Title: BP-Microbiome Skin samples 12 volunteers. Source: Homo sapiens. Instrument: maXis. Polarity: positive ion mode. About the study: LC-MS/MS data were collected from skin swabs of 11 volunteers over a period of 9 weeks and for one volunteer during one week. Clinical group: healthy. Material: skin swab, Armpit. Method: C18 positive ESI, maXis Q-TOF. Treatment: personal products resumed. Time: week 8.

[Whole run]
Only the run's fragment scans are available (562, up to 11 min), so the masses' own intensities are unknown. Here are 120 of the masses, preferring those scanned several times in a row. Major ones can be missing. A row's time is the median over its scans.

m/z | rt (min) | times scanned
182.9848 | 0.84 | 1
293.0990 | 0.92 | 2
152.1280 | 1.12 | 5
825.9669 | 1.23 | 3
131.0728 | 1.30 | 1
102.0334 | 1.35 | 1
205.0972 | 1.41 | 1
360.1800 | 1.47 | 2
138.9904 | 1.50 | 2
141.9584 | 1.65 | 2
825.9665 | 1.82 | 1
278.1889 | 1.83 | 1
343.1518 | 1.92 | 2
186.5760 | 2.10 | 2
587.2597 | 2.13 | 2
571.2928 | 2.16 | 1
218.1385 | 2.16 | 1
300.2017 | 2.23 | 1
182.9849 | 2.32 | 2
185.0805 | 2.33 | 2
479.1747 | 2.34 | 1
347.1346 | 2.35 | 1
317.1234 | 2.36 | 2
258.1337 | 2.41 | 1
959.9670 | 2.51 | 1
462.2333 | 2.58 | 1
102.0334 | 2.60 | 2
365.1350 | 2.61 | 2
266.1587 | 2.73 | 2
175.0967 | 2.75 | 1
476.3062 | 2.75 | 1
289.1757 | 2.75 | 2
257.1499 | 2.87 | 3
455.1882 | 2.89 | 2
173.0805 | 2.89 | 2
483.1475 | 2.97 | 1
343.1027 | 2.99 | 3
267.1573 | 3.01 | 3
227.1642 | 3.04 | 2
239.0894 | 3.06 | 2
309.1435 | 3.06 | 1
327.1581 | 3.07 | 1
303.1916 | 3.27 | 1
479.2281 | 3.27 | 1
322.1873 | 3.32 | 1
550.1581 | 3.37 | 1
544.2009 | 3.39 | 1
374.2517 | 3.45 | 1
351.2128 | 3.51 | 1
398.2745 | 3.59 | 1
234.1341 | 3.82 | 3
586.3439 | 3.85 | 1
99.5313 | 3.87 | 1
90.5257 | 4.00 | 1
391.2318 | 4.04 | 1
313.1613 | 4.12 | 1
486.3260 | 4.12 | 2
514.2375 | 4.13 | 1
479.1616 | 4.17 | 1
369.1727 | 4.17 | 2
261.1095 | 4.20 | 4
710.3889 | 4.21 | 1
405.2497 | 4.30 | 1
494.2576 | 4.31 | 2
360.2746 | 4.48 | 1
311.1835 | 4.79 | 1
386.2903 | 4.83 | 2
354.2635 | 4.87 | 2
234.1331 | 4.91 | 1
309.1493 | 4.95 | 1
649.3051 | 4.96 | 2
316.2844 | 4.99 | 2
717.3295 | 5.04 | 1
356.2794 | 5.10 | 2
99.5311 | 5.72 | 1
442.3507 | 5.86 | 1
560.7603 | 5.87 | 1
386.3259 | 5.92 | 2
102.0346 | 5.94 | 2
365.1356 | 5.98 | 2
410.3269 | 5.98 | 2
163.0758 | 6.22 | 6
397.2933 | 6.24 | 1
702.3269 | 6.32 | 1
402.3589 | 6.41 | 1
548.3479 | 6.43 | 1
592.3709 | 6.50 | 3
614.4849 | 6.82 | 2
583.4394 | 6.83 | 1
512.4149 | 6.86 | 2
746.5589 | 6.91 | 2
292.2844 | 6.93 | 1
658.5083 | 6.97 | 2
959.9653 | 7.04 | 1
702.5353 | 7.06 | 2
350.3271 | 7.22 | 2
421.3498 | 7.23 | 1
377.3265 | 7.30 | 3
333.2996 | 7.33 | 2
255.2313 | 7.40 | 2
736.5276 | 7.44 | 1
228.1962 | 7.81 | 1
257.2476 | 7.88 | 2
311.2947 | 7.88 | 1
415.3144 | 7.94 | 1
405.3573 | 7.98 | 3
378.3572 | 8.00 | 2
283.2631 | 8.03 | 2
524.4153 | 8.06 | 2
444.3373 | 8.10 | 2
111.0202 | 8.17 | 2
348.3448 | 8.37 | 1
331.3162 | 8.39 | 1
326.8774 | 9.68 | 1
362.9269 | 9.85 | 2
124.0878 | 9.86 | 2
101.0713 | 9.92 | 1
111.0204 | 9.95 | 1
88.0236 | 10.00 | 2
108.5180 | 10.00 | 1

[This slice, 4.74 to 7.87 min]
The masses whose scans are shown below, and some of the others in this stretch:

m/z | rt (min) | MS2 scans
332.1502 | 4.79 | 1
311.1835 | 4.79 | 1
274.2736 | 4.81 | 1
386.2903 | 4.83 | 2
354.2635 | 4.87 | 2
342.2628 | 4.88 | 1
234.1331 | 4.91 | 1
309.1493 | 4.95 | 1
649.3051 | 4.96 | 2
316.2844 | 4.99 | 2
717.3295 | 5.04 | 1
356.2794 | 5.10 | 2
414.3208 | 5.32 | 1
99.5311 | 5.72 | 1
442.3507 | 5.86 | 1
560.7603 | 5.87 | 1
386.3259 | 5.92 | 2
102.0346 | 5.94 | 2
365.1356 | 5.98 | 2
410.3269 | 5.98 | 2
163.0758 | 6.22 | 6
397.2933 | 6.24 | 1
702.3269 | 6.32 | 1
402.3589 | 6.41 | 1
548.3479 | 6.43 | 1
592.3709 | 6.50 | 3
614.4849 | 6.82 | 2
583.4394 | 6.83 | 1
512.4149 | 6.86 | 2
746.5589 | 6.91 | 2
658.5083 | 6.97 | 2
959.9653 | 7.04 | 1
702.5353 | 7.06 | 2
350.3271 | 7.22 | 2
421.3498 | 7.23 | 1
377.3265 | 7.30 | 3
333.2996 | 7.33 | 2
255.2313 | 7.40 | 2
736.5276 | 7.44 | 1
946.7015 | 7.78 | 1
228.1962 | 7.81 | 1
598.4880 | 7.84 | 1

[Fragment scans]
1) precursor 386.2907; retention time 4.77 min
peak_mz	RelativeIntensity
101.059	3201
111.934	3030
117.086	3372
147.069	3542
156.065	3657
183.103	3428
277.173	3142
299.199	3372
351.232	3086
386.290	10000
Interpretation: Best ion formula, uncertain: C21H40NO5+. A better scan would help confirm this. Some main peaks are unassigned, so the spectrum may be mixed.

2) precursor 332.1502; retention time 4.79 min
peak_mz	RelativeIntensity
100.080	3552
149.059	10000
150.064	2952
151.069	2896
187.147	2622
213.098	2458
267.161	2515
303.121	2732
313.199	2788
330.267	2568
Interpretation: Best ion formula, uncertain: C18H22NO5+. A better scan would help confirm this. Some main peaks are unassigned, so the spectrum may be mixed.

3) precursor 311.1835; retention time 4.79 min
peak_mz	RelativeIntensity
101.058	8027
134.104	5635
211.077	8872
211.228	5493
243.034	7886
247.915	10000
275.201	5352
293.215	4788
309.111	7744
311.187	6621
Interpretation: Best ion formula, uncertain: C17H27O5+. This spectrum alone may not be enough to confirm it. Some main peaks are unassigned, so the spectrum may be mixed.

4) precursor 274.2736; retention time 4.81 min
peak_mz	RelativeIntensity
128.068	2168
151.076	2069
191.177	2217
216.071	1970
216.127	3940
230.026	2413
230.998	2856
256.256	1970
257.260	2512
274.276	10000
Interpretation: Best ion formula, uncertain: C16H36NO2+. A better scan would help confirm this. Some main peaks are unassigned, so the spectrum may be mixed.

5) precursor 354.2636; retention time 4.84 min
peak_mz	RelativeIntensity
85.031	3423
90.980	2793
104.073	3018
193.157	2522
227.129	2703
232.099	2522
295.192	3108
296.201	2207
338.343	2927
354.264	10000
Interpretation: Best ion formula, uncertain: C20H36NO4+. A better scan would help confirm this. Some main peaks are unassigned, so the spectrum may be mixed.

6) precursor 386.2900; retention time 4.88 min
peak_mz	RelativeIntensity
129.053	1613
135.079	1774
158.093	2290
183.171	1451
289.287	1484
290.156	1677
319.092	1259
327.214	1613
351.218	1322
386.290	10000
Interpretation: Best ion formula, uncertain: C21H40NO5+. A better scan would help confirm this.

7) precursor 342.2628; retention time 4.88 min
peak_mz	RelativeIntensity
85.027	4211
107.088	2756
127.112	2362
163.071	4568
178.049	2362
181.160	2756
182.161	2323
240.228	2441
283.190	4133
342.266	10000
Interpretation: Composition C19H36NO4+; not identified further. A better scan would help confirm this.

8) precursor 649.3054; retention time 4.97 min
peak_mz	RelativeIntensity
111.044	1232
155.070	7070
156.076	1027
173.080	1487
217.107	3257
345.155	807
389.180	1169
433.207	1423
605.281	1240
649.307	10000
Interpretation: Best ion formula, uncertain: C30H49O15+. Another ion of the same compound would help confirm this.
Annotated peaks:
- 111.044 C6H7O2+
- 155.070 C8H11O3+
- 173.080 C8H13O4+
- 217.107 C10H17O5+
- 345.155 C16H25O8+
- 389.180 C18H29O9+
- 433.207 C20H33O10+
- 605.281 C28H45O14+ loss of C2H4O
- 649.307 C30H49O15+ (precursor)

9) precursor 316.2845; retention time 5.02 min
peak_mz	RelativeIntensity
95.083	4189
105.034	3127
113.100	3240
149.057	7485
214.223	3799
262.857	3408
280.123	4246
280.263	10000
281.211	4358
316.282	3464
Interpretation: Best ion formula, uncertain: C18H38NO3+. Some main peaks are unassigned, so the spectrum may be mixed.

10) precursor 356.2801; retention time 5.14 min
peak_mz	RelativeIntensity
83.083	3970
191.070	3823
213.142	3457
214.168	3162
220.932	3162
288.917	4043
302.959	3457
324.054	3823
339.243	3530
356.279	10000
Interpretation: Best ion formula, uncertain: C20H38NO4+. A better scan would help confirm this. Some main peaks are unassigned, so the spectrum may be mixed.

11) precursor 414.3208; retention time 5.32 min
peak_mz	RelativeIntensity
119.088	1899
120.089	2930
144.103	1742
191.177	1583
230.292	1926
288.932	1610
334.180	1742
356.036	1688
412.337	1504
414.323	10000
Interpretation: [M+H]+ of CAR 16:1;O, C23H43NO5 (rule-based lipid annotation).

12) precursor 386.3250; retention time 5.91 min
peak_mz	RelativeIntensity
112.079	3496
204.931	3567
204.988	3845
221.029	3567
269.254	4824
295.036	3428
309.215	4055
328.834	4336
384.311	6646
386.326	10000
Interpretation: Best ion formula, uncertain: C22H44NO4+. A better scan would help confirm this. Some main peaks are unassigned, so the spectrum may be mixed.

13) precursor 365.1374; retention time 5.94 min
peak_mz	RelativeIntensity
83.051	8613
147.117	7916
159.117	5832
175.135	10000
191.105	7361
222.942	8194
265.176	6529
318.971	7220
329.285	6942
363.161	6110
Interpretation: Fragments with one fitting formula: 159.117 C12H15+, 147.117 C11H15+.

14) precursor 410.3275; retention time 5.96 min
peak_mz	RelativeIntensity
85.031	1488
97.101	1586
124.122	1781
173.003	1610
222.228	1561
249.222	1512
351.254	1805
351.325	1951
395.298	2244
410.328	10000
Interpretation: Best ion formula, uncertain: C24H44NO4+. A better scan would help confirm this.

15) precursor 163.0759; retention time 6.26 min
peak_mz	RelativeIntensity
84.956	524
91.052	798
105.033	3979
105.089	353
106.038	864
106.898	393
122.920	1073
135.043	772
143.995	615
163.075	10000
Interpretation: C10H11O2+; most likely C10H10O2 as [M+H]+. No structure assigned.
Structure candidates for C10H10O2 [M+H]+, most likely first:
- 0.44 Benzoylacetone, CC(=O)CC(=O)c1ccccc1
- 0.11 Allyl benzoate, C=CCOC(=O)c1ccccc1
- 0.11 3,6-dimethyl-1,4-benzodioxine, CC1=COc2ccc(C)cc2O1
- 0.34 other
Annotated peaks:
- 105.033 C7H5O+ loss of C3H6O
- 135.043 C8H7O2+ loss of C2H4
- 163.075 C10H11O2+ (precursor)

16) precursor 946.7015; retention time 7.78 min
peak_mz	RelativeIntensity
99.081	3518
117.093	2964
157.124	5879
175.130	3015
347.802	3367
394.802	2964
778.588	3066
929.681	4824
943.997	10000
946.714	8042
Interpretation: Fragments with one fitting formula: 157.124 C9H17O2+, 99.081 C6H11O+.

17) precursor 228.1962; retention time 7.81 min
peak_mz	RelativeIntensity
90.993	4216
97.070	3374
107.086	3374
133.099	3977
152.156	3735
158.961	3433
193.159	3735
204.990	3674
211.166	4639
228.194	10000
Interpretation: Best ion formula, uncertain: C13H26NO2+. Some main peaks are unassigned, so the spectrum may be mixed.

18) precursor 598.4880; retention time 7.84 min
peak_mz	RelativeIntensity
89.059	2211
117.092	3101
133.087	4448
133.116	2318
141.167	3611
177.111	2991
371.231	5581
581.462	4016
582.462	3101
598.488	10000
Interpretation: Best ion formula, uncertain: C31H68NO9+.

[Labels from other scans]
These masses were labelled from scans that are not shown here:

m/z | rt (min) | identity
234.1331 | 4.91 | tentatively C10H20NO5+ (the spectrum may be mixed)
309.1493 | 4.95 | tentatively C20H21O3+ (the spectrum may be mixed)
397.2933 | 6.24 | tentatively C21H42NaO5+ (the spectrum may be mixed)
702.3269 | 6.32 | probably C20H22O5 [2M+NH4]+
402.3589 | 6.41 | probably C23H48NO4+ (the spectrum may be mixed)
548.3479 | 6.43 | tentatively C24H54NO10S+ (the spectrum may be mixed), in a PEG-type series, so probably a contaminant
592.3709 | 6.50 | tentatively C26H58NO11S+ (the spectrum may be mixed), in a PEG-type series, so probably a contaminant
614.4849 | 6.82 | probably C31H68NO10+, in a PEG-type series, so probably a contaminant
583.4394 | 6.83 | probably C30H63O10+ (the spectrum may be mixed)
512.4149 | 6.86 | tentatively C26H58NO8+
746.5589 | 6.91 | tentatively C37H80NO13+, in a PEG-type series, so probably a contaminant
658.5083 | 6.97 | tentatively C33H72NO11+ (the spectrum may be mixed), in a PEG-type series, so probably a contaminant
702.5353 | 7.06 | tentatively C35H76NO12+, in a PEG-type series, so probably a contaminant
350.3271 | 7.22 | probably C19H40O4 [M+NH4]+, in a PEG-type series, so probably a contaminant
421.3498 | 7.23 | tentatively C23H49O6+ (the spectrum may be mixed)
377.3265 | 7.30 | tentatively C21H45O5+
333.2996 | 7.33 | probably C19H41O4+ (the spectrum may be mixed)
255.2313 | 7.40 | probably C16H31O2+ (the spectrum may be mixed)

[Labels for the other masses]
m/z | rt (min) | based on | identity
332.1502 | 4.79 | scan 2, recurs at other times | tentatively C18H22NO5+ (the spectrum may be mixed) (perhaps background, or a peak's tail)
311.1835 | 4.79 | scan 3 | tentatively C17H27O5+ (the spectrum may be mixed)
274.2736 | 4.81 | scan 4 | tentatively C16H36NO2+ (the spectrum may be mixed)
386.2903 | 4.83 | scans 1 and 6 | tentatively C21H40NO5+ (the spectrum may be mixed)
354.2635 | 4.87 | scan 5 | tentatively C20H36NO4+ (the spectrum may be mixed)
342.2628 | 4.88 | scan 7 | probably C19H36NO4+
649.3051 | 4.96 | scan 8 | tentatively C30H49O15+
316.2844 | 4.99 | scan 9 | tentatively C18H38NO3+ (the spectrum may be mixed)
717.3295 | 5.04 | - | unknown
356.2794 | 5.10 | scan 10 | tentatively C20H38NO4+ (the spectrum may be mixed)
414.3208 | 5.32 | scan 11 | CAR 16:1;O, C23H43NO5 [M+H]+
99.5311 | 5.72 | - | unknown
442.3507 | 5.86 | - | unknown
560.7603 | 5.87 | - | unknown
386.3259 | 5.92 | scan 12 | tentatively C22H44NO4+ (the spectrum may be mixed)
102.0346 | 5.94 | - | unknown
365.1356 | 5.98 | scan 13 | unknown
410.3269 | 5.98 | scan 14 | tentatively C24H44NO4+
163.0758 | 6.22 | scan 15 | probably C10H10O2 [M+H]+
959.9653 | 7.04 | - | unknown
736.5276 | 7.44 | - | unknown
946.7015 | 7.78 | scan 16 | unknown
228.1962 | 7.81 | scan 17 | tentatively C13H26NO2+ (the spectrum may be mixed)
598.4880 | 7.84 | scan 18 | tentatively C31H68NO9+